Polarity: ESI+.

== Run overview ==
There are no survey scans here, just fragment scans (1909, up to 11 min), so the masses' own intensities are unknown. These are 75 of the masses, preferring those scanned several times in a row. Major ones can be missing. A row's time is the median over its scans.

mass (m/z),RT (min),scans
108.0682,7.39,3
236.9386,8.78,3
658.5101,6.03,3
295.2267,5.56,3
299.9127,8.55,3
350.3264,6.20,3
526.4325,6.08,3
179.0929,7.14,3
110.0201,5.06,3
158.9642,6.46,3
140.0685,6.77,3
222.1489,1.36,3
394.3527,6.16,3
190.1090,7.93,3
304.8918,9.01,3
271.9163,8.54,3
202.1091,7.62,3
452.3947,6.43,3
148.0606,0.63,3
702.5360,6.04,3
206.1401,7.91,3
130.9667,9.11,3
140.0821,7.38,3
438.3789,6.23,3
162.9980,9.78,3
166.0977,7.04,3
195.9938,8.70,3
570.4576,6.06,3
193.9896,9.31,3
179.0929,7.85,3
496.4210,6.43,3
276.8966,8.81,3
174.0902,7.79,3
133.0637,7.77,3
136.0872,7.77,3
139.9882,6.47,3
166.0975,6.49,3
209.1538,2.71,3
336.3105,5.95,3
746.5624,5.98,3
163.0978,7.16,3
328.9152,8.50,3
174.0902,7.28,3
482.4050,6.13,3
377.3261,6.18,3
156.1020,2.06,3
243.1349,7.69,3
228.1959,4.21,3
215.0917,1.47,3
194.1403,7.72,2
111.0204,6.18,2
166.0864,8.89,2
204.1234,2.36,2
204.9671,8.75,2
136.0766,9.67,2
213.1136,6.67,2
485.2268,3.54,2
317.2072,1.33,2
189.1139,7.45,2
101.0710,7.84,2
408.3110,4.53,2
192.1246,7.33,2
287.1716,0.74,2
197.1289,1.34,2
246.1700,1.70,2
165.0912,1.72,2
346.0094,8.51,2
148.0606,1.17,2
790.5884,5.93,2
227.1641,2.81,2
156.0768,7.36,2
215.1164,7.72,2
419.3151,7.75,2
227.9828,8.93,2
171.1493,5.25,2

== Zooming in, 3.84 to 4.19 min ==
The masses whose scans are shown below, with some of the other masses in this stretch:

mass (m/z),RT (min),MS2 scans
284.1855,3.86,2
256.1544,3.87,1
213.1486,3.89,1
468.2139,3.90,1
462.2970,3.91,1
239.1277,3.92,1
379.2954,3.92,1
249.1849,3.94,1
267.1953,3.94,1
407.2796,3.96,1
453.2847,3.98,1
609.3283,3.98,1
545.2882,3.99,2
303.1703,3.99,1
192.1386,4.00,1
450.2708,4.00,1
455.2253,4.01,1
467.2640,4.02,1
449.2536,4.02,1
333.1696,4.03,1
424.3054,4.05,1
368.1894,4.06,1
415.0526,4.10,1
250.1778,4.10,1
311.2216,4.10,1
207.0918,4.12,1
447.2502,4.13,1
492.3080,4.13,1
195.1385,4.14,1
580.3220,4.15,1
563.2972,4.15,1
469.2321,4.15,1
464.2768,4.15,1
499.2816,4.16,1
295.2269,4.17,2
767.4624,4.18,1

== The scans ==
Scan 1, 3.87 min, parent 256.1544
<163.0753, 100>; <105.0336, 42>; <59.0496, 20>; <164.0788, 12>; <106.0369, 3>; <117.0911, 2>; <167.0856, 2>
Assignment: The ion is C13H22NO4+. Confidence 1.00. Class: Benzene and substituted derivatives.
Peak formulas, by exact mass: m/z 163.0753 C10H11O2+; m/z 105.0336 C7H5O+; m/z 59.0496 C3H7O+

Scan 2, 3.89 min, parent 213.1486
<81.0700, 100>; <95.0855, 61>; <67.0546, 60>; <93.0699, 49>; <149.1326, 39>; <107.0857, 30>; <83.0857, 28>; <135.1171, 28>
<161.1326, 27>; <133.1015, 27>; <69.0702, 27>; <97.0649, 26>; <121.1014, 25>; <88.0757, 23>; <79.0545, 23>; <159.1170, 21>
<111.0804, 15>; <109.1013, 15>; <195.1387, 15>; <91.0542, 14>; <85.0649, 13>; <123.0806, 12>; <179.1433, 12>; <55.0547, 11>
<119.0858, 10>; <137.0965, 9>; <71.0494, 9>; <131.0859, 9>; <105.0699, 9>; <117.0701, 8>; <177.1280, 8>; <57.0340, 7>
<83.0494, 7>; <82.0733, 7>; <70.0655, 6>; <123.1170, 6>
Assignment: The ion is C12H21O3+. Confidence 1.00.
Peak formulas, by exact mass: m/z 195.1387 C12H19O2+ loss of H2O; m/z 177.1280 C12H17O+ loss of 2 H2O; m/z 159.1170 C12H15+ loss of 3 H2O; m/z 149.1326 C11H17+ loss of CH2O2 + H2O; m/z 137.0965 C9H13O+ loss of C3H8O2; m/z 135.1171 C10H15+ loss of C2H6O3; m/z 133.1015 C10H13+; m/z 131.0859 C10H11+; m/z 123.1170 C9H15+ loss of C3H6O3; m/z 123.0806 C8H11O+ loss of C4H10O2; m/z 121.1014 C9H13+ loss of C3H8O3; m/z 119.0858 C9H11+; m/z 117.0701 C9H9+; m/z 111.0804 C7H11O+; m/z 109.1013 C8H13+; m/z 107.0857 C8H11+; m/z 105.0699 C8H9+; m/z 97.0649 C6H9O+; m/z 95.0855 C7H11+; m/z 93.0699 C7H9+; m/z 91.0542 C7H7+; m/z 85.0649 C5H9O+; m/z 83.0857 C6H11+; m/z 83.0494 C5H7O+; m/z 81.0700 C6H9+; m/z 79.0545 C6H7+; m/z 71.0494 C4H7O+; m/z 69.0702 C5H9+; m/z 67.0546 C5H7+; m/z 57.0340 C3H5O+; m/z 55.0547 C4H7+

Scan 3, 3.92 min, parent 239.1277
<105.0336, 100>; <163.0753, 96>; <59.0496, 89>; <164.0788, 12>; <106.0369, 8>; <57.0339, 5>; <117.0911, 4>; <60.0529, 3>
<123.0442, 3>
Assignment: Likely formula C13H18O4 ([M+H]+, ion C13H19O4+). Confidence 0.99. Class: Benzene and substituted derivatives.
Chance of each structure for C13H18O4 [M+H]+: 1-(1-hydroxypropan-2-yloxy)propan-2-yl benzoate, CC(CO)OCC(C)OC(=O)c1ccccc1: 0.05; 3-(3-hydroxypropoxy)propyl benzoate, O=C(OCCCOCCCO)c1ccccc1: 0.04; 1-(2-hydroxypropoxy)propan-2-yl benzoate, CC(O)COCC(C)OC(=O)c1ccccc1: 0.03; other: 0.88
Peak formulas, by exact mass: m/z 163.0753 C10H11O2+ loss of C3H8O2; m/z 105.0336 C7H5O+; m/z 59.0496 C3H7O+; m/z 57.0339 C3H5O+

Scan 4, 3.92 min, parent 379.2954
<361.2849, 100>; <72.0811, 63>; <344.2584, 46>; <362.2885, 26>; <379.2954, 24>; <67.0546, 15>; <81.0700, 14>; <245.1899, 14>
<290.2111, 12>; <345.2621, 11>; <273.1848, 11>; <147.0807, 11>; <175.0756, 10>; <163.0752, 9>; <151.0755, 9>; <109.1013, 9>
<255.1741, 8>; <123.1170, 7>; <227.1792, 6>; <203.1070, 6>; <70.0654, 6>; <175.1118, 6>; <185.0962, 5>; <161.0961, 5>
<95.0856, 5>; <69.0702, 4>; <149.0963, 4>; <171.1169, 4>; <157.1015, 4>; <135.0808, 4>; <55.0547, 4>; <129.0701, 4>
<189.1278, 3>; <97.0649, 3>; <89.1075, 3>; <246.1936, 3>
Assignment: Likely formula C22H38N2O3 ([M+H]+, ion C22H39N2O3+). Confidence 0.89.
Peak formulas, by exact mass: m/z 379.2954 C22H39N2O3+ precursor; m/z 361.2849 C22H37N2O2+ loss of H2O; m/z 344.2584 C22H34NO2+ loss of H2O + NH3; m/z 290.2111 C18H28NO2+ loss of C4H11NO; m/z 245.1899 C17H25O+; m/z 203.1070 C13H15O2+; m/z 185.0962 C13H13O+; m/z 175.1118 C12H15O+; m/z 175.0756 C11H11O2+; m/z 171.1169 C13H15+; m/z 163.0752 C10H11O2+; m/z 161.0961 C11H13O+; m/z 151.0755 C9H11O2+; m/z 149.0963 C10H13O+; m/z 147.0807 C10H11O+; m/z 123.1170 C9H15+; m/z 109.1013 C8H13+; m/z 95.0856 C7H11+; m/z 81.0700 C6H9+; m/z 72.0811 C4H10N+; m/z 70.0654 C4H8N+; m/z 69.0702 C5H9+; m/z 67.0546 C5H7+

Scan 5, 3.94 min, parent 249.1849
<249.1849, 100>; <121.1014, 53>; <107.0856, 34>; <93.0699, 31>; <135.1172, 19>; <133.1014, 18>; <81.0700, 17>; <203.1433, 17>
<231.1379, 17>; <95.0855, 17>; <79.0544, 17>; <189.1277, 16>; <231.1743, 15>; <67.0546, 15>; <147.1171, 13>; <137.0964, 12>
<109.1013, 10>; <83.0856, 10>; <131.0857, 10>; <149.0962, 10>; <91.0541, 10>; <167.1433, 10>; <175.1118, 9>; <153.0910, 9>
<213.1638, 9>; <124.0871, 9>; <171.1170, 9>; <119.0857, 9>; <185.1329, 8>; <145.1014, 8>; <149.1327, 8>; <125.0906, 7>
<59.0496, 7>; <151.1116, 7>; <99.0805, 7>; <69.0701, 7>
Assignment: The ion is C16H25O2+. Confidence 1.00.
Peak formulas, by exact mass: m/z 249.1849 C16H25O2+ precursor; m/z 231.1743 C16H23O+ loss of H2O; m/z 213.1638 C16H21+ loss of 2 H2O; m/z 203.1433 C14H19O+ loss of C2H6O; m/z 189.1277 C13H17O+ loss of C3H8O; m/z 185.1329 C14H17+; m/z 175.1118 C12H15O+ loss of C4H10O; m/z 171.1170 C13H15+; m/z 167.1433 C11H19O+ loss of C5H6O; m/z 153.0910 C9H13O2+ loss of C7H12; m/z 151.1116 C10H15O+ loss of C6H10O; m/z 149.1327 C11H17+; m/z 149.0962 C10H13O+; m/z 147.1171 C11H15+; m/z 145.1014 C11H13+; m/z 137.0964 C9H13O+; m/z 135.1172 C10H15+; m/z 133.1014 C10H13+; m/z 131.0857 C10H11+; m/z 121.1014 C9H13+; m/z 119.0857 C9H11+; m/z 109.1013 C8H13+; m/z 107.0856 C8H11+; m/z 99.0805 C6H11O+; m/z 95.0855 C7H11+; m/z 93.0699 C7H9+; m/z 91.0541 C7H7+; m/z 83.0856 C6H11+; m/z 81.0700 C6H9+; m/z 79.0544 C6H7+; m/z 69.0701 C5H9+; m/z 67.0546 C5H7+; m/z 59.0496 C3H7O+

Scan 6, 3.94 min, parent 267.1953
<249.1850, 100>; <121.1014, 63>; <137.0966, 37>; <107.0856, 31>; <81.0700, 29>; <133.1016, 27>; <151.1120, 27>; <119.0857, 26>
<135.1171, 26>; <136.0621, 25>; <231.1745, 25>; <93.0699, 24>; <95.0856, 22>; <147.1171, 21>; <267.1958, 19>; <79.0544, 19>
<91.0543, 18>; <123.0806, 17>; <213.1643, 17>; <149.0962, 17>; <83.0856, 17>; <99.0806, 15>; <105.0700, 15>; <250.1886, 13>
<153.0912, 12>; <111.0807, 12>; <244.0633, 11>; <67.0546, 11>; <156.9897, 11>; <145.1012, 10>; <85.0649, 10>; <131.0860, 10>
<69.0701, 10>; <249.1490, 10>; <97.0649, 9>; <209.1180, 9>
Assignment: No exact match. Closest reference: FA 18:2;O3 ([M+H-2H2O]+ 293.2111), shifted by -26.0157 (-C2H2). Ion formula C16H27O3+. Treat the relationship as a lead only.
Peak formulas, by exact mass: m/z 267.1958 C16H27O3+ precursor; m/z 249.1850 C16H25O2+ loss of H2O; m/z 231.1745 C16H23O+ loss of 2 H2O; m/z 213.1643 C16H21+ loss of 3 H2O; m/z 151.1120 C10H15O+; m/z 149.0962 C10H13O+; m/z 147.1171 C11H15+; m/z 145.1012 C11H13+; m/z 137.0966 C9H13O+; m/z 135.1171 C10H15+; m/z 133.1016 C10H13+; m/z 131.0860 C10H11+; m/z 123.0806 C8H11O+; m/z 121.1014 C9H13+; m/z 119.0857 C9H11+; m/z 111.0807 C7H11O+; m/z 107.0856 C8H11+; m/z 105.0700 C8H9+; m/z 99.0806 C6H11O+; m/z 97.0649 C6H9O+; m/z 95.0856 C7H11+; m/z 93.0699 C7H9+; m/z 91.0543 C7H7+; m/z 83.0856 C6H11+; m/z 81.0700 C6H9+; m/z 79.0544 C6H7+; m/z 69.0701 C5H9+; m/z 67.0546 C5H7+

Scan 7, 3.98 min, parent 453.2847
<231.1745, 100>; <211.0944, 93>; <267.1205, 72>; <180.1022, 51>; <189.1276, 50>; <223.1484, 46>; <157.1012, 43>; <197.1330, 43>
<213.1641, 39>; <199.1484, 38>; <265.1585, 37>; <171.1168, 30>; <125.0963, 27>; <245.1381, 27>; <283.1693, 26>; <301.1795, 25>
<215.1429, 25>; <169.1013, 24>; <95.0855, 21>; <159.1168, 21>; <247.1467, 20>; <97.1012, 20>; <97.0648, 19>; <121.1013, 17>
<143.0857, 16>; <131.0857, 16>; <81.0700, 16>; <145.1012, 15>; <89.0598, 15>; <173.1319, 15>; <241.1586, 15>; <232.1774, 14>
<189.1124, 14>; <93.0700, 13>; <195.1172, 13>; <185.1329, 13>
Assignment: Best ion formula, uncertain: C25H41O7+. Confidence 0.88.
Chance of each structure for C25H40O7 [M+H]+: CCC(C)(C)C(=O)OC1CC(CO)C=C2C=CC(C)C(CCC(O)CC(O)CC(=O)O)C21: 0.21; CCC(C)(C)C(=O)OC1CC(C)C(O)C2=CC(O)C(C)C(CCC3CC(O)CC(=O)O3)C21: 0.15; CC1C=C2C=CC(C)C(CCC(O)CC(O)CC(=O)O)C2C(OC(=O)C(C)(C)C(C)O)C1: 0.09; other: 0.55
Peak formulas, by exact mass: m/z 245.1381 C12H21O5+; m/z 241.1586 C17H21O+; m/z 231.1745 C16H23O+; m/z 223.1484 C17H19+; m/z 215.1429 C15H19O+; m/z 213.1641 C16H21+; m/z 199.1484 C15H19+; m/z 197.1330 C15H17+; m/z 195.1172 C15H15+; m/z 189.1276 C13H17O+; m/z 189.1124 C9H17O4+; m/z 185.1329 C14H17+; m/z 173.1319 C13H17+; m/z 171.1168 C13H15+; m/z 169.1013 C13H13+; m/z 159.1168 C12H15+; m/z 157.1012 C12H13+; m/z 145.1012 C11H13+; m/z 143.0857 C11H11+; m/z 131.0857 C10H11+; m/z 125.0963 C8H13O+; m/z 121.1013 C9H13+; m/z 97.1012 C7H13+; m/z 97.0648 C6H9O+; m/z 95.0855 C7H11+; m/z 93.0700 C7H9+; m/z 81.0700 C6H9+

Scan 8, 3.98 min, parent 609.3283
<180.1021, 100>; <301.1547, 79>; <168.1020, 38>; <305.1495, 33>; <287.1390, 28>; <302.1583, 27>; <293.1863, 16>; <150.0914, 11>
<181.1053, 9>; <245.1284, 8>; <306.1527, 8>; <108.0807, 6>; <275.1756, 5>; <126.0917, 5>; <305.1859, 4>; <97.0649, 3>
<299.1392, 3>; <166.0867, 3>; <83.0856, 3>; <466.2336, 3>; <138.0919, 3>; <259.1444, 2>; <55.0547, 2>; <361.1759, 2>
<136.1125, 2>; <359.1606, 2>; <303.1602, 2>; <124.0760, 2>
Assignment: The ion is C33H45N4O7+. Confidence 0.97. Class: Tetrapyrroles and derivatives.
Peak formulas, by exact mass: m/z 305.1495 C16H21N2O4+; m/z 301.1547 C17H21N2O3+; m/z 293.1863 C16H25N2O3+; m/z 287.1390 C16H19N2O3+; m/z 275.1756 C16H23N2O2+; m/z 245.1284 C14H17N2O2+; m/z 180.1021 C10H14NO2+; m/z 168.1020 C9H14NO2+; m/z 150.0914 C9H12NO+; m/z 126.0917 C7H12NO+; m/z 108.0807 C7H10N+

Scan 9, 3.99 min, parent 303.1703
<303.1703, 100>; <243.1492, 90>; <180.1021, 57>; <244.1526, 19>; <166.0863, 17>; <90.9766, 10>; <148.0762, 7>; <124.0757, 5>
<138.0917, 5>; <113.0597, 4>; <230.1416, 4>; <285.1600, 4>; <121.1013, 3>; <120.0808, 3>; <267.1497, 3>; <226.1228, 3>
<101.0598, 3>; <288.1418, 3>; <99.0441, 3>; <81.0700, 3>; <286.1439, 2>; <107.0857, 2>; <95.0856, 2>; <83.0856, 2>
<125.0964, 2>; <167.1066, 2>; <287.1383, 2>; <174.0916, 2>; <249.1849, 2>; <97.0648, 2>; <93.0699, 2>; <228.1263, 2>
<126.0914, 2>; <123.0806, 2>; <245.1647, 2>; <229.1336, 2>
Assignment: The ion is C17H23N2O3+. Confidence 0.97.
Peak formulas, by exact mass: m/z 303.1703 C17H23N2O3+ precursor; m/z 285.1600 C17H21N2O2+ loss of H2O; m/z 243.1492 C15H19N2O+ loss of C2H4O2; m/z 180.1021 C10H14NO2+; m/z 166.0863 C9H12NO2+; m/z 148.0762 C9H10NO+; m/z 138.0917 C8H12NO+; m/z 124.0757 C7H10NO+; m/z 113.0597 C6H9O2+

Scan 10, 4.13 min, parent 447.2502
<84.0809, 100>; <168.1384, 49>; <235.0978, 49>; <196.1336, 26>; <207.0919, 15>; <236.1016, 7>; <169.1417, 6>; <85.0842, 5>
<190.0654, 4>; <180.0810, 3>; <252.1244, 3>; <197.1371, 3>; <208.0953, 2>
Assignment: [M+H]+ of C25H30N6O2, probably CCCCC(=O)NC1(C(=O)NCc2ccc(-c3ccccc3-c3nn[nH]n3)cc2)CCCC1. Confidence 0.76. Class: Benzene and substituted derivatives.
Chance of each structure for C25H30N6O2 [M+H]+: CCCCC(=O)NC1(C(=O)NCc2ccc(-c3ccccc3-c3nn[nH]n3)cc2)CCCC1: 0.76; other: 0.24
Peak formulas, by exact mass: m/z 235.0978 C14H11N4+; m/z 207.0919 C14H11N2+; m/z 196.1336 C11H18NO2+; m/z 168.1384 C10H18NO+; m/z 84.0809 C5H10N+

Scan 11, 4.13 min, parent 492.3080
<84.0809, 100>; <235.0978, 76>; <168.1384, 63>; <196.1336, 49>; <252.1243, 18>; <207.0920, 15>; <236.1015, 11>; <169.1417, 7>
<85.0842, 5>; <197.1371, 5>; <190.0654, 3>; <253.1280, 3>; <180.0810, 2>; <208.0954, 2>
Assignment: Low-mass fragments fit 168.1384 C10H18NO+, 84.0809 C5H10N+. Formula: undetermined. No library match.

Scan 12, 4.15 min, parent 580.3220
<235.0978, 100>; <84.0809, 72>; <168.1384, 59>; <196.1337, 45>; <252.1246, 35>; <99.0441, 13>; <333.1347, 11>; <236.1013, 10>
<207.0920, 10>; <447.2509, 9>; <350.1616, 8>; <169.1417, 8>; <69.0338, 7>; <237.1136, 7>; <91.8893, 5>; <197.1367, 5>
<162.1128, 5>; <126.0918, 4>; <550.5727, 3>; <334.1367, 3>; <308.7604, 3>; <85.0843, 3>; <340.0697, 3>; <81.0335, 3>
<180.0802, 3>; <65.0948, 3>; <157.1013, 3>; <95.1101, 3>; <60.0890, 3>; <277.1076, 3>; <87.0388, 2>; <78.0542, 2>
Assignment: Low-mass fragments fit 168.1384 C10H18NO+, 99.0441 C5H7O2+, 84.0809 C5H10N+, 69.0338 C4H5O+. Formula: undetermined. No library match.

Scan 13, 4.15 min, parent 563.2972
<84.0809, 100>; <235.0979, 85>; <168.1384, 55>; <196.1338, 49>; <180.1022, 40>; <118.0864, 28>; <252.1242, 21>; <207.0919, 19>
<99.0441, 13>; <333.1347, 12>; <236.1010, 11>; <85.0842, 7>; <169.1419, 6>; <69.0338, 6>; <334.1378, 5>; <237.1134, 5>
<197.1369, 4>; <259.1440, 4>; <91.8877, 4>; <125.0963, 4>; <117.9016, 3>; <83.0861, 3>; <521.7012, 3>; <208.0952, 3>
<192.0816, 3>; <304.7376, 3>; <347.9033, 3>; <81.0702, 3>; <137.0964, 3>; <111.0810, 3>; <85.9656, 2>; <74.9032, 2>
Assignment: Best ion formula, uncertain: C30H39N6O5+. This ion alone may not settle the call. Confidence 0.83.
Peak formulas, by exact mass: m/z 333.1347 C19H17N4O2+; m/z 259.1440 C15H19N2O2+; m/z 235.0979 C14H11N4+; m/z 207.0919 C14H11N2+; m/z 196.1338 C11H18NO2+; m/z 180.1022 C10H14NO2+; m/z 168.1384 C10H18NO+; m/z 118.0864 C5H12NO2+; m/z 99.0441 C5H7O2+; m/z 84.0809 C5H10N+; m/z 69.0338 C4H5O+

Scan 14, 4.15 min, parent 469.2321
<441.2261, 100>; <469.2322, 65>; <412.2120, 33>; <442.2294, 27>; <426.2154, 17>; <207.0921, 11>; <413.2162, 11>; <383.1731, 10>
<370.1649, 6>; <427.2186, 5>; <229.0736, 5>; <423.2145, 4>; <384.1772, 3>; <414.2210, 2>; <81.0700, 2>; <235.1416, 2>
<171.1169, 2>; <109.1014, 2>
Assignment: Appears at about the same time as scan 10, and together they fit one molecule, C25H30N6O2, as [M+H]+ there and [M+Na]+ here. So this ion is probably C25H30N6NaO2+.

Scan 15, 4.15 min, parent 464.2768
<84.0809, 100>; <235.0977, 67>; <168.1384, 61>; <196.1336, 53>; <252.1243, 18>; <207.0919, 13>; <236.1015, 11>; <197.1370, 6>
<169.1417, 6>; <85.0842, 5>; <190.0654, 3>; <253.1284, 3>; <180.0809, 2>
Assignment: Comes out with scan 10, and together they fit one molecule, C25H30N6O2, as [M+H]+ there and [M+NH4]+ here. [M+NH4]+ of C25H30N6O2, probably CCCCC(=O)NC1(C(=O)NCc2ccc(-c3ccccc3-c3nn[nH]n3)cc2)CCCC1. Confidence 0.74. Class: Benzene and substituted derivatives.
Chance of each structure for C25H30N6O2 [M+NH4]+: CCCCC(=O)NC1(C(=O)NCc2ccc(-c3ccccc3-c3nn[nH]n3)cc2)CCCC1: 0.74; other: 0.26
Peak formulas, by exact mass: m/z 252.1243 C14H14N5+; m/z 235.0977 C14H11N4+; m/z 207.0919 C14H11N2+; m/z 196.1336 C11H18NO2+; m/z 168.1384 C10H18NO+; m/z 84.0809 C5H10N+

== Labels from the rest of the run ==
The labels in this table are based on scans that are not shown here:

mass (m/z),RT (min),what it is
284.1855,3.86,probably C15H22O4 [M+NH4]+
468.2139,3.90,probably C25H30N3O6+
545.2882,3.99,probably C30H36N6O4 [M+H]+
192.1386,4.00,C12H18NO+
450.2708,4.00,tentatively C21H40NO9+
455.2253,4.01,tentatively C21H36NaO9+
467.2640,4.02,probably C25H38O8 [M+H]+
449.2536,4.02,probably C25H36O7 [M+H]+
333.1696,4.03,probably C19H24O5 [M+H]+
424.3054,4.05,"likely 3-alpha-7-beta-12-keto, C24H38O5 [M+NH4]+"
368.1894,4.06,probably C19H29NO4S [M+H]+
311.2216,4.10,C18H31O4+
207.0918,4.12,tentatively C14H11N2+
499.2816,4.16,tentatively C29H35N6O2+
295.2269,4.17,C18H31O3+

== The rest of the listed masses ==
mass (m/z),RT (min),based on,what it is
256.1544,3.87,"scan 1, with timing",probably [M+NH4]+ of the molecule that gives 239.1277 (C13H18O4)
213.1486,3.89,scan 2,C12H21O3+
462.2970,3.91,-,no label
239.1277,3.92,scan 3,probably C13H18O4 [M+H]+
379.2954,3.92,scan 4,probably C22H38N2O3 [M+H]+
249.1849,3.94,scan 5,C16H25O2+
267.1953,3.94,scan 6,C16H27O3+
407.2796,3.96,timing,probably [M+H]+ of the molecule that gives 424.3054 (likely 3-alpha-7-beta-12-keto)
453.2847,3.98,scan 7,tentatively C25H41O7+
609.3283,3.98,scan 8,C33H45N4O7+
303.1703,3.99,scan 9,C17H23N2O3+
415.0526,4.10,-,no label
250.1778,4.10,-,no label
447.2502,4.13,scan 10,"likely CCCCC(=O)NC1(C(=O)NCc2ccc(-c3ccccc3-c3nn[nH]n3)cc2)CCCC1, C25H30N6O2 [M+H]+"
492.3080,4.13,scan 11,no label
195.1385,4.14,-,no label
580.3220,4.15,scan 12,no label
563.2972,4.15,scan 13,tentatively C30H39N6O5+
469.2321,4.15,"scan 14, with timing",probably [M+Na]+ of the molecule that gives 447.2502 (C25H30N6O2)
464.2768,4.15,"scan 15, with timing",probably [M+NH4]+ of the molecule that gives 447.2502 (C25H30N6O2)
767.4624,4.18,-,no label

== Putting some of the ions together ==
- At 3.92 min, 2 masses probably come from one molecule, C13H18O4: 239.1277 [M+H]+ and 256.1544 [M+NH4]+.
- At 4.05 min, 2 masses probably come from one molecule, likely 3-alpha-7-beta-12-keto (C24H38O5): 424.3054 [M+NH4]+ and 407.2796 [M+H]+.
- At 4.13 min, 3 masses probably come from one molecule, likely CCCCC(=O)NC1(C(=O)NCc2ccc(-c3ccccc3-c3nn[nH]n3)cc2)CCCC1 (C25H30N6O2): 447.2502 [M+H]+, 469.2321 [M+Na]+ and 464.2768 [M+NH4]+.